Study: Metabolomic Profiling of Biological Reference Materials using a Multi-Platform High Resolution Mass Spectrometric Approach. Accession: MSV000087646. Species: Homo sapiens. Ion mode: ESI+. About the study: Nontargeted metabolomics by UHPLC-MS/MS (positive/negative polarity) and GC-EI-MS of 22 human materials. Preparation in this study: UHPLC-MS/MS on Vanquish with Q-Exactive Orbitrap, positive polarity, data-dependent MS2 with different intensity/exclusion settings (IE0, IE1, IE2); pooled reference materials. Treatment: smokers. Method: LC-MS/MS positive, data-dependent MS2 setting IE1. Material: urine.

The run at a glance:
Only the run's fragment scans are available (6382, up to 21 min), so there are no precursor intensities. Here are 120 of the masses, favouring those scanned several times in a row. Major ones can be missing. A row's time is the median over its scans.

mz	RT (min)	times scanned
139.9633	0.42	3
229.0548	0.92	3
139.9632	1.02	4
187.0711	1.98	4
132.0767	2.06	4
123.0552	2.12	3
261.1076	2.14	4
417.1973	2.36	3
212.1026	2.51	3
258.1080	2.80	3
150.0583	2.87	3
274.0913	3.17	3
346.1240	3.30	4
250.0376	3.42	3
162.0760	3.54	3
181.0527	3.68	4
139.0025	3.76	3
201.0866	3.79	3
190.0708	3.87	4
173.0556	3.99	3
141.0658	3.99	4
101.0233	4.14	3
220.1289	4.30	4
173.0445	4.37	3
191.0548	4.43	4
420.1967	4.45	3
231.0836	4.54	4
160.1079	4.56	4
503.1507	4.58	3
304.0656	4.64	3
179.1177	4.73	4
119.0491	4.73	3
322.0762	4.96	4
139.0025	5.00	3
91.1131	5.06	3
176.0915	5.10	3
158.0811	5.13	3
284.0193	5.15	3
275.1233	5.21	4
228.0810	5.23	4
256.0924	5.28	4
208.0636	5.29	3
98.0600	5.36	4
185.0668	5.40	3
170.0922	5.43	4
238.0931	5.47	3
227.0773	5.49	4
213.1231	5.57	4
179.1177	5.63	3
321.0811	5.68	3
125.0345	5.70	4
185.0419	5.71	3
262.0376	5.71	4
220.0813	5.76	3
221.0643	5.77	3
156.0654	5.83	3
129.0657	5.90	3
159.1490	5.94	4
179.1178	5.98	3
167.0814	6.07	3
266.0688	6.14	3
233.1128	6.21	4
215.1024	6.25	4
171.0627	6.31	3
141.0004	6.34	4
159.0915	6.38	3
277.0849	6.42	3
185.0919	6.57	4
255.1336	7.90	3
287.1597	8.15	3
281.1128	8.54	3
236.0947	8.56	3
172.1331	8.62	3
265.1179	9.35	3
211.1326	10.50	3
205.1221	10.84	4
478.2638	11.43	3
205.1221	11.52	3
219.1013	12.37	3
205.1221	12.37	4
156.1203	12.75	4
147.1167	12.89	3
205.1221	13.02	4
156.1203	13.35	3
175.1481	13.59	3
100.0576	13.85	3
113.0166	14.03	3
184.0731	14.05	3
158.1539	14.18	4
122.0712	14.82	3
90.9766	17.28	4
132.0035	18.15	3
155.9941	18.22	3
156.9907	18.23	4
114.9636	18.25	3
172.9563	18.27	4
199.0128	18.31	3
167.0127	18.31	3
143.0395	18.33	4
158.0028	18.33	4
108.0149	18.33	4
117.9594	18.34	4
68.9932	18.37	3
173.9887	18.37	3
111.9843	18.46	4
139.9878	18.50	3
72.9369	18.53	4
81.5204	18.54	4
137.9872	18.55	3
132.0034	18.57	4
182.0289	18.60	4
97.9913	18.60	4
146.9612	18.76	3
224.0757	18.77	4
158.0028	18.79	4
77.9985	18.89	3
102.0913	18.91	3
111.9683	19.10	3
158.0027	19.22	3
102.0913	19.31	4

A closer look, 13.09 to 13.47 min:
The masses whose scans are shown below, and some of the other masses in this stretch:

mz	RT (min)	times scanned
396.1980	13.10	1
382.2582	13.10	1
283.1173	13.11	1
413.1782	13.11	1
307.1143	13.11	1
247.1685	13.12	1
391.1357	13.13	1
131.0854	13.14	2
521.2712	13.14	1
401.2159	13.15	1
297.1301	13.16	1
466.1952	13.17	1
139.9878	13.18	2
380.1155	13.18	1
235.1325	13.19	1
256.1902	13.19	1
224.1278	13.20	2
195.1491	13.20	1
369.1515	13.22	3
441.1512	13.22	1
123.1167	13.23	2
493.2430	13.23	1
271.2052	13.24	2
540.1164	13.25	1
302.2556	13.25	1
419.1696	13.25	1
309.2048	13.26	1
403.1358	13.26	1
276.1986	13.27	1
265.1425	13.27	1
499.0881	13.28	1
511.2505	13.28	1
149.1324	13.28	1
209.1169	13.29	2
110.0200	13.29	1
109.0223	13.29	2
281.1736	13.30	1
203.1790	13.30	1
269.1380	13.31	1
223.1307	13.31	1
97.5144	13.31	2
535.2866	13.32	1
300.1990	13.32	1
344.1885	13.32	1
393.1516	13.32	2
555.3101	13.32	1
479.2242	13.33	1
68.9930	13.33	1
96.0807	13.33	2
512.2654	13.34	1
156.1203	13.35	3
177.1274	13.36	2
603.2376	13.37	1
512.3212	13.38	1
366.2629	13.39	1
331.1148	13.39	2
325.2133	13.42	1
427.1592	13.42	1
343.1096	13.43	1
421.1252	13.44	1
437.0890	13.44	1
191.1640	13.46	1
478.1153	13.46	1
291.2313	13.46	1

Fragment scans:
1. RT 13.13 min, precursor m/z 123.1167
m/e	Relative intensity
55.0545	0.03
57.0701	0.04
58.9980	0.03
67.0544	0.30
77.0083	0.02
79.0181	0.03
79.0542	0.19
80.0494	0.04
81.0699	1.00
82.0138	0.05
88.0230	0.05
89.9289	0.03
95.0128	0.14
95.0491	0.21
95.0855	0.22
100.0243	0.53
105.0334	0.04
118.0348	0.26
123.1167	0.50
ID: Tentative composition C9H15+.
Peak formulas, by exact mass:
- 67.0544 C5H7+
- 79.0542 C6H7+
- 81.0699 C6H9+
- 95.0855 C7H11+
- 123.1167 precursor

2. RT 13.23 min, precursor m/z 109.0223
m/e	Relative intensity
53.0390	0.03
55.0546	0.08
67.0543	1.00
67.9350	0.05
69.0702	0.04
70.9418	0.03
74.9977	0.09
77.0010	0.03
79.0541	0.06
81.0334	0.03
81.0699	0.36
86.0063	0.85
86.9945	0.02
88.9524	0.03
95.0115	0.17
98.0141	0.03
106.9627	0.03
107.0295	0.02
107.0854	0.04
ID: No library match. No formula scored well.

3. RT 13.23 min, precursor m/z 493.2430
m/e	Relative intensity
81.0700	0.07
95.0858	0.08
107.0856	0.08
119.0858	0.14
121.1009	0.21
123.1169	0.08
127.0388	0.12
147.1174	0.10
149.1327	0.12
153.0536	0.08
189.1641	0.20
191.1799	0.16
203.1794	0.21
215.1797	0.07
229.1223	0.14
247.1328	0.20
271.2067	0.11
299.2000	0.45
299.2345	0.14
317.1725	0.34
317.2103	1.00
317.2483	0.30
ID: Tentative composition C26H37O9+.
Peak formulas, by exact mass:
- 81.0700 C6H9+
- 95.0858 C7H11+
- 107.0856 C8H11+
- 119.0858 C9H11+
- 121.1009 C9H13+
- 123.1169 C9H15+
- 127.0388 C6H7O3+
- 147.1174 C11H15+
- 149.1327 C11H17+
- 153.0536 C8H9O3+
- 189.1641 C14H21+
- 191.1799 C14H23+
- 203.1794 C15H23+
- 215.1797 C16H23+
- 229.1223 C15H17O2+
- 247.1328 C15H19O3+
- 299.2000 C20H27O2+
- 317.2103 C20H29O3+
- 317.2483 C21H33O2+

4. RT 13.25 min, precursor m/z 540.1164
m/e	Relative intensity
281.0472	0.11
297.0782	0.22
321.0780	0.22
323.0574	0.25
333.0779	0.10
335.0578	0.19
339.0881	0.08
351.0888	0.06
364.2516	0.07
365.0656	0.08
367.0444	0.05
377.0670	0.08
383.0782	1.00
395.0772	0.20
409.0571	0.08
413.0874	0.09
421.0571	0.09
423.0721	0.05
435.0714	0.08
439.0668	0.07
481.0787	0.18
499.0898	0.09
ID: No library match. Tentative formulas, best first: C23H26NO12S+, score 0.36.

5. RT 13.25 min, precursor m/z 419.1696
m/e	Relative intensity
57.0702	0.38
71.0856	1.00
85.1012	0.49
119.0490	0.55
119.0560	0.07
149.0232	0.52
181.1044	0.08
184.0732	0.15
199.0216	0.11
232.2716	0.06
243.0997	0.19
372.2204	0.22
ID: Tentative composition C22H27O8+. This ion alone may not settle the call.
Peak formulas, by exact mass:
- 57.0702 C4H9+
- 71.0856 C5H11+
- 85.1012 C6H13+
- 119.0490 C8H7O+
- 149.0232 C8H5O3+

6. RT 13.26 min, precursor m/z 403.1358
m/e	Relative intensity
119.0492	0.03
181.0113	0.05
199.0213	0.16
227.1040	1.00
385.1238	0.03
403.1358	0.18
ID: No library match. No formula scored well. Precursor loses C6H8O6 to 227.1040.

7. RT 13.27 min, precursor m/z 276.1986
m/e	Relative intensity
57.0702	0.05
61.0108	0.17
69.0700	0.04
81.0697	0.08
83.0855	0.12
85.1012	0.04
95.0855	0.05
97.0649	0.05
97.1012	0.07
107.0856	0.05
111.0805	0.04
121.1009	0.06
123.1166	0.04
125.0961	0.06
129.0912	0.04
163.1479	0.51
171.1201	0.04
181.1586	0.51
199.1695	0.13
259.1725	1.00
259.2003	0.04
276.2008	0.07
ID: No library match. Tentative formulas, best first: C14H30NO2S+, score 0.88. If right, neutral C14H29NO2S, [M+H]+. Under C14H30NO2S+: fragment formulas: 259.1725 C14H27O2S+, 199.1695 C12H23O2+, 181.1586 C12H21O+, 163.1479 C12H19+, 129.0912 C7H13O2+, 125.0961 C8H13O+, 123.1166 C9H15+, 121.1009 C9H13+, 111.0805 C7H11O+, 107.0856 C8H11+, 97.1012 C7H13+, 97.0649 C6H9O+, 95.0855 C7H11+, 83.0855 C6H11+, 81.0697 C6H9+, 69.0700 C5H9+, 61.0108 C2H5S+, 57.0702 C4H9+. Precursor loses NH3 to 259.1725.

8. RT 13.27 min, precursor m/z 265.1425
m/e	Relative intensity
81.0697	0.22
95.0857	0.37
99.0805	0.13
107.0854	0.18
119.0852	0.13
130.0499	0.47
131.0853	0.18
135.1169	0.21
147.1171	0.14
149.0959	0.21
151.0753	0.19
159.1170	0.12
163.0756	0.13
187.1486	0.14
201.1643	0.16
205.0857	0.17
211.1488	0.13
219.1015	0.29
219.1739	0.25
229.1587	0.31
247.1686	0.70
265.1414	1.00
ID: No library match. No formula scored well. Precursor loses C2H6O to 219.1015, C6H10O4 to 119.0852. By mass alone: 159.1170 C12H15+, 149.0959 C10H13O+, 147.1171 C11H15+, 135.1169 C10H15+, 131.0853 C10H11+, 119.0852 C9H11+, 107.0854 C8H11+, 99.0805 C6H11O+, 95.0857 C7H11+, 81.0697 C6H9+.

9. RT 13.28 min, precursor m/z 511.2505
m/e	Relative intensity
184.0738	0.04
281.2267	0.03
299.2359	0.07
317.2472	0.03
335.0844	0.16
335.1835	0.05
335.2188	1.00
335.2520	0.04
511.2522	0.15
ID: Tentative composition C24H40NaO10+.
Peak formulas, by exact mass:
- 299.2359 C21H31O+
- 335.1835 C17H28NaO5+
- 335.2188 C18H32NaO4+
- 511.2522 precursor

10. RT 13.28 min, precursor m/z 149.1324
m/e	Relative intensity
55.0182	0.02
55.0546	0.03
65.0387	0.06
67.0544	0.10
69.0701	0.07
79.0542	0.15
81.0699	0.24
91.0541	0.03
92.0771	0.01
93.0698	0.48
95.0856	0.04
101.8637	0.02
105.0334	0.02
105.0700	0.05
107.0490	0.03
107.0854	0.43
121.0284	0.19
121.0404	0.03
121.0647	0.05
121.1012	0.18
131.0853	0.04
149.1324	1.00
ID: Composition C11H17+; not identified further.
Peak formulas, by exact mass:
- 55.0546 C4H7+
- 65.0387 C5H5+
- 67.0544 C5H7+
- 69.0701 C5H9+
- 79.0542 C6H7+
- 81.0699 C6H9+
- 91.0541 C7H7+
- 93.0698 C7H9+
- 95.0856 C7H11+
- 105.0700 C8H9+
- 107.0854 C8H11+
- 121.1012 C9H13+
- 149.1324 precursor

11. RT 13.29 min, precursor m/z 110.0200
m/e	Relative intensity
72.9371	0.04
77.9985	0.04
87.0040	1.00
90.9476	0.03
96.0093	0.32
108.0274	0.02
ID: Reads as inorganic or metal-containing ion.

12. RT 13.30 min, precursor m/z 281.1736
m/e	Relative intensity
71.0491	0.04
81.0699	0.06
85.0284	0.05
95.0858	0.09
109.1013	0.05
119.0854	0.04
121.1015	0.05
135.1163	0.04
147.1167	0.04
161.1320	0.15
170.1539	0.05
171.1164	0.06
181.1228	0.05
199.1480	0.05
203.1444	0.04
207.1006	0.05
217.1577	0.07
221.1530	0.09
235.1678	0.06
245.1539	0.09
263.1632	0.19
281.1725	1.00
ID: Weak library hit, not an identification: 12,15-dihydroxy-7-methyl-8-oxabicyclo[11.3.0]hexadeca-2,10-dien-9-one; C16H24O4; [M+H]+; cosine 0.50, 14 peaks. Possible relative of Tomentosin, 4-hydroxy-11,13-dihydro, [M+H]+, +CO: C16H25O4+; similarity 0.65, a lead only. Tentative formulas, best first: C16H25O4+, score 0.89. Under C16H25O4+: assigned product ions: 263.1632 C16H23O3+, 245.1539 C16H21O2+, 221.1530 C14H21O2+, 217.1577 C15H21O+, 207.1006 C12H15O3+, 199.1480 C15H19+, 181.1228 C11H17O2+, 171.1164 C13H15+, 161.1320 C12H17+, 147.1167 C11H15+, 135.1163 C10H15+, 121.1015 C9H13+, 119.0854 C9H11+, 109.1013 C8H13+, 95.0858 C7H11+, 85.0284 C4H5O2+, 81.0699 C6H9+, 71.0491 C4H7O+. Precursor loses H2O to 263.1632, CH2O2 to 235.1678, C2H4O2 to 221.1530, CH2O2 + H2O to 217.1577.

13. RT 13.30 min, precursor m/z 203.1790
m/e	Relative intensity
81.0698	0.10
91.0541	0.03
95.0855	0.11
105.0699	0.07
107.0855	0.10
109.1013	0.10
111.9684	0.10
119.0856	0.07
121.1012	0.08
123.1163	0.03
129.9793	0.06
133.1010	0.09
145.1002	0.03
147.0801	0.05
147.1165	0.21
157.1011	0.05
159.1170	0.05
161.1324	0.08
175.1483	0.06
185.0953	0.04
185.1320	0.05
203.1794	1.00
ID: Composition C15H23+; not identified further.
Peak formulas, by exact mass:
- 81.0698 C6H9+
- 91.0541 C7H7+
- 95.0855 C7H11+
- 105.0699 C8H9+
- 107.0855 C8H11+
- 109.1013 C8H13+
- 119.0856 C9H11+
- 121.1012 C9H13+
- 123.1163 C9H15+
- 133.1010 C10H13+
- 145.1002 C11H13+
- 147.1165 C11H15+
- 159.1170 C12H15+
- 161.1324 C12H17+
- 175.1483 C13H19+
- 203.1794 precursor

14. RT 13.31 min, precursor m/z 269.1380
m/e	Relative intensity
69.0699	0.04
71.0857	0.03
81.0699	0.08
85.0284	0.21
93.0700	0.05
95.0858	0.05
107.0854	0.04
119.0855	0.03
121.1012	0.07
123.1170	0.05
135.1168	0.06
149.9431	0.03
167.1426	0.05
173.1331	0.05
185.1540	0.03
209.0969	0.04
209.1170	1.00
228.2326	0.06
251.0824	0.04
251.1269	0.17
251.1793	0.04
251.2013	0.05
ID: Composition C14H21O5+; not identified further.
Peak formulas, by exact mass:
- 81.0699 C6H9+
- 85.0284 C4H5O2+
- 93.0700 C7H9+
- 95.0858 C7H11+
- 121.1012 C9H13+
- 123.1170 C9H15+
- 135.1168 C10H15+
- 167.1426 C11H19O+
- 173.1331 C13H17+
- 209.1170 C12H17O3+
- 251.1269 C14H19O4+

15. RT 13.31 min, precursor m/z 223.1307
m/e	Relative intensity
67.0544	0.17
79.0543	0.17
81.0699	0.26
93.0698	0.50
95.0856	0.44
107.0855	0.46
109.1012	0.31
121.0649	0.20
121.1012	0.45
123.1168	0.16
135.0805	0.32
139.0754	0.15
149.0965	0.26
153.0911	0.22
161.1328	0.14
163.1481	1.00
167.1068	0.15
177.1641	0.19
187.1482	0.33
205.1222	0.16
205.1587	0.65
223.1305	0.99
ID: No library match. No formula scored well. By mass alone: 167.1068 C10H15O2+, 153.0911 C9H13O2+, 149.0965 C10H13O+, 123.1168 C9H15+, 109.1012 C8H13+, 95.0856 C7H11+, 81.0699 C6H9+, 67.0544 C5H7+.

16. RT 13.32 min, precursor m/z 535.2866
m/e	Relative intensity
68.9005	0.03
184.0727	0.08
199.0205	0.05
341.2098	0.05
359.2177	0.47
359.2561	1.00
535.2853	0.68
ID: C27H44NaO9+; most likely C27H44O9 as [M+Na]+. No structure assigned.
Peak formulas, by exact mass:
- 199.0205 C6H8NaO6+
- 341.2098 C20H30NaO3+
- 359.2561 C21H36NaO3+
- 535.2853 precursor

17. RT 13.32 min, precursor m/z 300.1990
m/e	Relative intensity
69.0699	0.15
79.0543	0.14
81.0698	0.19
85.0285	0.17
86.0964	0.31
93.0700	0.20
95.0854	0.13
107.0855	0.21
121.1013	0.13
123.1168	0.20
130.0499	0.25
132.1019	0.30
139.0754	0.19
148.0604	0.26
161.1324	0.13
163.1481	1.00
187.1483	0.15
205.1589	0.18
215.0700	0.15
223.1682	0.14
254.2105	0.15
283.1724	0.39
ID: Tentative composition C16H30NO2S+.
Peak formulas, by exact mass:
- 69.0699 C5H9+
- 79.0543 C6H7+
- 81.0698 C6H9+
- 85.0285 C4H5O2+
- 86.0964 C5H12N+
- 93.0700 C7H9+
- 95.0854 C7H11+
- 107.0855 C8H11+
- 121.1013 C9H13+
- 123.1168 C9H15+
- 132.1019 C6H14NO2+
- 139.0754 C8H11O2+
- 161.1324 C12H17+
- 163.1481 C12H19+
- 187.1483 C14H19+
- 205.1589 C14H21O+
- 223.1682 C14H23O2+
- 254.2105 C15H28NO2+
- 283.1724 C16H27O2S+

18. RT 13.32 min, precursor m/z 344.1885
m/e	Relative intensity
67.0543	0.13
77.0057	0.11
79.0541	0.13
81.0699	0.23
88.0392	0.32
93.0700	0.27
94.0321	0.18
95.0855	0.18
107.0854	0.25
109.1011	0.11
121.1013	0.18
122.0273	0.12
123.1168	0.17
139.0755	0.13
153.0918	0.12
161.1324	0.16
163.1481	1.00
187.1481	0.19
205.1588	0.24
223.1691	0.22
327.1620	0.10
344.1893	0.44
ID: C17H30NO4S+; most likely C17H29NO4S as [M+H]+. No structure assigned.
Peak formulas, by exact mass:
- 67.0543 C5H7+
- 77.0057 C2H5OS+
- 79.0541 C6H7+
- 81.0699 C6H9+
- 88.0392 C3H6NO2+
- 93.0700 C7H9+
- 94.0321 C2H8NOS+
- 95.0855 C7H11+
- 107.0854 C8H11+
- 109.1011 C8H13+
- 121.1013 C9H13+
- 122.0273 C3H8NO2S+
- 123.1168 C9H15+
- 139.0755 C8H11O2+
- 153.0918 C9H13O2+
- 161.1324 C12H17+
- 163.1481 C12H19+
- 187.1481 C14H19+
- 205.1588 C14H21O+
- 223.1691 C14H23O2+
- 327.1620 C17H27O4S+
- 344.1893 precursor

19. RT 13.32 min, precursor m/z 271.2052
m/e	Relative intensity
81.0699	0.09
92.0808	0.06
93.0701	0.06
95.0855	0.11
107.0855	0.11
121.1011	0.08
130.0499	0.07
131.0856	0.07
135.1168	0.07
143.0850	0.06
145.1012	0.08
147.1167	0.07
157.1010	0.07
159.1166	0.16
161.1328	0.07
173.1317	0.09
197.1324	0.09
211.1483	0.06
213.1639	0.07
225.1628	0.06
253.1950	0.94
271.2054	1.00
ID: Composition C19H27O+; not identified further. Class: Steroids and steroid derivatives.
Peak formulas, by exact mass:
- 81.0699 C6H9+
- 93.0701 C7H9+
- 95.0855 C7H11+
- 107.0855 C8H11+
- 121.1011 C9H13+
- 131.0856 C10H11+
- 135.1168 C10H15+
- 143.0850 C11H11+
- 145.1012 C11H13+
- 147.1167 C11H15+
- 157.1010 C12H13+
- 159.1166 C12H15+
- 161.1328 C12H17+
- 173.1317 C13H17+
- 197.1324 C15H17+
- 211.1483 C16H19+
- 213.1639 C16H21+
- 225.1628 C17H21+
- 253.1950 C19H25+
- 271.2054 precursor

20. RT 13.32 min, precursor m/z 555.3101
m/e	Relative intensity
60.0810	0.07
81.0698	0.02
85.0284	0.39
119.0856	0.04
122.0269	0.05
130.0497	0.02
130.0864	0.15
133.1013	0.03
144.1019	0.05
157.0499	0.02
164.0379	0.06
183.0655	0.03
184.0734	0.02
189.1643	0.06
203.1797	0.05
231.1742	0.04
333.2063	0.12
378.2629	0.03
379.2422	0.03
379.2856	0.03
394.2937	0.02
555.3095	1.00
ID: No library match. Tentative formulas, best first: C28H47N2O7S+, score 0.14. By mass alone: 144.1019 C7H14NO2+, 133.1013 C10H13+, 130.0864 C6H12NO2+, 130.0497 C5H8NO3+, 119.0856 C9H11+, 85.0284 C4H5O2+, 81.0698 C6H9+, 60.0810 C3H10N+. Often a marker: 85.0284 (the acylcarnitine marker); isomers are possible.

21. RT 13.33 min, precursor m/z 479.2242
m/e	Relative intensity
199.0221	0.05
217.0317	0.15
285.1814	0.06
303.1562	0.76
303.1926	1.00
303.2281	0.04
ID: C23H36NaO9+; most likely C23H36O9 as [M+Na]+. No structure assigned.
Peak formulas, by exact mass:
- 199.0221 C6H8NaO6+
- 217.0317 C6H10NaO7+
- 285.1814 C17H26NaO2+
- 303.1562 C16H24NaO4+
- 303.1926 C17H28NaO3+

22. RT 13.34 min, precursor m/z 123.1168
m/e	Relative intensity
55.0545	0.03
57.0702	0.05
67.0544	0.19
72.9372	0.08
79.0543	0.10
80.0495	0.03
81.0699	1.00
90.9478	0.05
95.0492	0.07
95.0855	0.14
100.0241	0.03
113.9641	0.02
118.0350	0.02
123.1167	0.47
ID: Composition C9H15+; not identified further.
Peak formulas, by exact mass:
- 57.0702 C4H9+
- 67.0544 C5H7+
- 79.0543 C6H7+
- 81.0699 C6H9+
- 95.0855 C7H11+
- 123.1167 precursor

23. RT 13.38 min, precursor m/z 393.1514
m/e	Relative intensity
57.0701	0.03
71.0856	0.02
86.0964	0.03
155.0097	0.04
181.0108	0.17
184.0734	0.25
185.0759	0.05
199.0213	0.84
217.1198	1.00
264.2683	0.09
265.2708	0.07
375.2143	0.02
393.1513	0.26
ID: C18H26NaO8+; most likely C18H26O8 as [M+Na]+. No structure assigned. Class: Organooxygen compounds.
Peak formulas, by exact mass:
- 181.0108 C6H6NaO5+
- 199.0213 C6H8NaO6+
- 217.1198 C12H18NaO2+
- 393.1513 precursor

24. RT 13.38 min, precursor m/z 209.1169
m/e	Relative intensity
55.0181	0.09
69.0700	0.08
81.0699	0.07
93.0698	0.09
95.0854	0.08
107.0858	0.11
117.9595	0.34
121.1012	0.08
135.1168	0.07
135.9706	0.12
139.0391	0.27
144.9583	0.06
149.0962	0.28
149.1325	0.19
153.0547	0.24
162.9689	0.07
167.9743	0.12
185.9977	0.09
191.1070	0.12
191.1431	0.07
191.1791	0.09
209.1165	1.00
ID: Composition C12H17O3+; not identified further.
Peak formulas, by exact mass:
- 55.0181 C3H3O+
- 69.0700 C5H9+
- 81.0699 C6H9+
- 93.0698 C7H9+
- 95.0854 C7H11+
- 107.0858 C8H11+
- 121.1012 C9H13+
- 135.1168 C10H15+
- 139.0391 C7H7O3+
- 149.0962 C10H13O+
- 153.0547 C8H9O3+
- 191.1070 C12H15O2+
- 209.1165 precursor

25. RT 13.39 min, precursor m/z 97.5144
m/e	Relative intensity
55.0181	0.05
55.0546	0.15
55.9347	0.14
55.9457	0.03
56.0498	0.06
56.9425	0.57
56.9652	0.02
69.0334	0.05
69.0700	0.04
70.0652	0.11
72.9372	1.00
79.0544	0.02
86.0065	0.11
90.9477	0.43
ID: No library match. No formula scored well.

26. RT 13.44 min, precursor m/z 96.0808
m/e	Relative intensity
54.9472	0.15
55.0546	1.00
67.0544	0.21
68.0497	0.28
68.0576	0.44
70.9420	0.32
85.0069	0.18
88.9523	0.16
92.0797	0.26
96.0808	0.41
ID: Composition C6H10N+; not identified further. A better scan would help confirm this.

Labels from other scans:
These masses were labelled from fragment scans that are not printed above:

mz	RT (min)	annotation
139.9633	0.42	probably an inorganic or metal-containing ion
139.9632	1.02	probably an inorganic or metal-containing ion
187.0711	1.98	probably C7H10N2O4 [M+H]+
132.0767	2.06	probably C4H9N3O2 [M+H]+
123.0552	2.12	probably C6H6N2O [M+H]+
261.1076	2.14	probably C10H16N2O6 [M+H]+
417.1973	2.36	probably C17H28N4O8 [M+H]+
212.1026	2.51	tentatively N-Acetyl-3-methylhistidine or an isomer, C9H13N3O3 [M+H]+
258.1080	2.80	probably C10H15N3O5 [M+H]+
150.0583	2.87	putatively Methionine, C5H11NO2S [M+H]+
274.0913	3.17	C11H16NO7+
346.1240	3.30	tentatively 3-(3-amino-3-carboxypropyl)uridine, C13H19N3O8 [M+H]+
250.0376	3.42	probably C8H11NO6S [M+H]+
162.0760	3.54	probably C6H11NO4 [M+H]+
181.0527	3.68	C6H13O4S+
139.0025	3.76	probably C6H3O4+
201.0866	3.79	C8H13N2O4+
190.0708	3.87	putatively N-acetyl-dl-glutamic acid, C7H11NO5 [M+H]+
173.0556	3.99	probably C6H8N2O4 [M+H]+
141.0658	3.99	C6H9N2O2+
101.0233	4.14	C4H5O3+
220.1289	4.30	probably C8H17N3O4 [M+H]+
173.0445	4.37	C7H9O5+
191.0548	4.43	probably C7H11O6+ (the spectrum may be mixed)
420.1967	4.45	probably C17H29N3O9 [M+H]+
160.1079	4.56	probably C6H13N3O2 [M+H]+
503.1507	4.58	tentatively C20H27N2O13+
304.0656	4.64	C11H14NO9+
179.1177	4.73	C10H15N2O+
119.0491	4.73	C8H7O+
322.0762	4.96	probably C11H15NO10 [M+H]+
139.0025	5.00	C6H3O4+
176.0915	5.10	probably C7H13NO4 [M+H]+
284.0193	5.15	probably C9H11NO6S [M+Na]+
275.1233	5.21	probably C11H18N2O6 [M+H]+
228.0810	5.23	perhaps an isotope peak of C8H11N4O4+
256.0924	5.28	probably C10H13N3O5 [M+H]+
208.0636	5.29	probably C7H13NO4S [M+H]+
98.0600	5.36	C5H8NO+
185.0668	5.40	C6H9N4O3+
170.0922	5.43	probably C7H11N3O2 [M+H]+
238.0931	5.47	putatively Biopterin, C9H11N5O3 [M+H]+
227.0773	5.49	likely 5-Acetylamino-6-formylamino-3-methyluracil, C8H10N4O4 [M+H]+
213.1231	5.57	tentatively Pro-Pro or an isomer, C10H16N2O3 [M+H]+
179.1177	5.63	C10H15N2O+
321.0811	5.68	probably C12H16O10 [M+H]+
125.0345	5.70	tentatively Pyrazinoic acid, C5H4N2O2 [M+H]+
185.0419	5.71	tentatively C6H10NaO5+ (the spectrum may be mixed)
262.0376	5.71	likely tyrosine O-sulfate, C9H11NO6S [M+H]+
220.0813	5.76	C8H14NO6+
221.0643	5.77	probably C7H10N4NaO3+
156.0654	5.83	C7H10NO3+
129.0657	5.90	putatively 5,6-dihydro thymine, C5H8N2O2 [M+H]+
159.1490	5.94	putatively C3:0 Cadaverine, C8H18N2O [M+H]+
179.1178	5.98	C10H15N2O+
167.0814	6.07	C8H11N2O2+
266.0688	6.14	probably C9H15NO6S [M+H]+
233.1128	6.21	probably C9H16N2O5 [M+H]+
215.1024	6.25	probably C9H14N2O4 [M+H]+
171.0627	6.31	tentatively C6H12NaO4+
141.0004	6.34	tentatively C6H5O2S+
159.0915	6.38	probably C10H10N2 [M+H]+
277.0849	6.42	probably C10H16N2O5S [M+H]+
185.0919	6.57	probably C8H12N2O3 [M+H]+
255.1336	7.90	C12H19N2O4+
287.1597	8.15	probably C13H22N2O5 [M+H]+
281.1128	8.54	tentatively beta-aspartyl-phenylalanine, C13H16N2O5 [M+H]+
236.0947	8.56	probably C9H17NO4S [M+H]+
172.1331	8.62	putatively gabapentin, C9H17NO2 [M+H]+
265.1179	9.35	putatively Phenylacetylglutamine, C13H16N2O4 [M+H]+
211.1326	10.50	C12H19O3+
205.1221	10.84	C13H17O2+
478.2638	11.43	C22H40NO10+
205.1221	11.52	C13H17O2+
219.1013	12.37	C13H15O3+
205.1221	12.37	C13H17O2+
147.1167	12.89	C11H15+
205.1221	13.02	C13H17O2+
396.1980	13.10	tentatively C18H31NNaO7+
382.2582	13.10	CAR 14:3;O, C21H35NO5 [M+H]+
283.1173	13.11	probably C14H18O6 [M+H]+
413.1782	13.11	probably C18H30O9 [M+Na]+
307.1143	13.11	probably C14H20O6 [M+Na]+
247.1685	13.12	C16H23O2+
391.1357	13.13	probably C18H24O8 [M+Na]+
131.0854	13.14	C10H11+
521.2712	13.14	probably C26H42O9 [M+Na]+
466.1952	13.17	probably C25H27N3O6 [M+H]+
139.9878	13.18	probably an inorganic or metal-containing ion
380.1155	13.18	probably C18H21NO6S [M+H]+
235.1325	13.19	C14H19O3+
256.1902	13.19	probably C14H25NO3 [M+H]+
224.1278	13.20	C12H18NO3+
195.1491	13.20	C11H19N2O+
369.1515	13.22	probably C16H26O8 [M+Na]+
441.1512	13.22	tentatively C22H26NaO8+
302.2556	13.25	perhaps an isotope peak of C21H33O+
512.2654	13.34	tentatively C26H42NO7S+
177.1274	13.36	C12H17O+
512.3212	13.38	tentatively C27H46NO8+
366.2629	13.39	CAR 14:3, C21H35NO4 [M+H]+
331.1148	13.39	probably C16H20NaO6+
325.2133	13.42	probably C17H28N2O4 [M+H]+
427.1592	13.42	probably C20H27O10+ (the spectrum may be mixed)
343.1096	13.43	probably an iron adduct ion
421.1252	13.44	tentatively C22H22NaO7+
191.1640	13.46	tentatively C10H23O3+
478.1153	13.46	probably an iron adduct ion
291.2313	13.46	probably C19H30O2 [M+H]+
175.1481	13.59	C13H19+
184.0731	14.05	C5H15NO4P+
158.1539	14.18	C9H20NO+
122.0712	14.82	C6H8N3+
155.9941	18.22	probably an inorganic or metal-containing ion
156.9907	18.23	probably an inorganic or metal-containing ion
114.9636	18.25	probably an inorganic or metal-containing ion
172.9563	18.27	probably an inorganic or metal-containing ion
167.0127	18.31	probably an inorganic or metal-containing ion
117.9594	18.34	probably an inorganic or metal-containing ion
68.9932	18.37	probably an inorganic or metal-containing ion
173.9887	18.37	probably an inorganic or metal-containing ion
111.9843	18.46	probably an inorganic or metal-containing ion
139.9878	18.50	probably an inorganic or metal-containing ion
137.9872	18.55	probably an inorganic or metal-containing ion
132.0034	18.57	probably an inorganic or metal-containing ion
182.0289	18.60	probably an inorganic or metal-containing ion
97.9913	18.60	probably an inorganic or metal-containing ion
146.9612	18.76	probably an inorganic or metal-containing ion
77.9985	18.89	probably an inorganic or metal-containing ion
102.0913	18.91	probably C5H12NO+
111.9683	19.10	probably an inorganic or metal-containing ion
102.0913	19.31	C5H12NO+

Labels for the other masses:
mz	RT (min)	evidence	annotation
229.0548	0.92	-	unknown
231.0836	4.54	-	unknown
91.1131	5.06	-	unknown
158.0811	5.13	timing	probably [M+H-H2O]+ of the molecule that gives 176.0915 (C7H13NO4)
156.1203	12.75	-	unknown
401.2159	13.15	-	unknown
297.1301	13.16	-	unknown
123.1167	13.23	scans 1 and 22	tentatively C9H15+
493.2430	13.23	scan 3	tentatively C26H37O9+
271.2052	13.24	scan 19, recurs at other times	C19H27O+ (perhaps background, or a peak's tail)
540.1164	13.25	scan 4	unknown
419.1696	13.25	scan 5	tentatively C22H27O8+
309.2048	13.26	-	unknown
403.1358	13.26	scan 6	unknown
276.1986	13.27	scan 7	unknown
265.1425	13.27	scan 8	unknown
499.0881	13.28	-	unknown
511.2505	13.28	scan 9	tentatively C24H40NaO10+
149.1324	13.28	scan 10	C11H17+
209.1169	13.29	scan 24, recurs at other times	C12H17O3+ (perhaps background, or a peak's tail)
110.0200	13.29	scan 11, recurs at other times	probably an inorganic or metal-containing ion (perhaps background, or a peak's tail)
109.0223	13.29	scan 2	unknown
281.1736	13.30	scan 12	unknown
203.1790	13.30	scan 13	C15H23+
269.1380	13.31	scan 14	C14H21O5+
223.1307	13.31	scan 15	unknown
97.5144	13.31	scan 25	unknown
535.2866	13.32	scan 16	probably C27H44O9 [M+Na]+
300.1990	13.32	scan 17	tentatively C16H30NO2S+
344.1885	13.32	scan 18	probably C17H29NO4S [M+H]+
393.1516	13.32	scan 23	probably C18H26O8 [M+Na]+
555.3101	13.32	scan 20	unknown
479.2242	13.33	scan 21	probably C23H36O9 [M+Na]+
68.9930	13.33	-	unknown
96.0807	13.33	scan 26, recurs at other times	probably C6H10N+ (perhaps background, or a peak's tail)
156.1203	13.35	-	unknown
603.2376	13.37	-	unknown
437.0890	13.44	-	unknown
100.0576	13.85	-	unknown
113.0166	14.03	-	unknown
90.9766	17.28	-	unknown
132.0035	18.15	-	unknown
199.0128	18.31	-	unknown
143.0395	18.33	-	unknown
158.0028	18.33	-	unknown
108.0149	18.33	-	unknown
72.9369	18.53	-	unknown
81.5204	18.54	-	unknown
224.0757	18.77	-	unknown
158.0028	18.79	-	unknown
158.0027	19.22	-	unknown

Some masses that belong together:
- At 5.10 min, 2 masses probably come from one molecule, C7H13NO4: 176.0915 [M+H]+ and 158.0811 [M+H-H2O]+.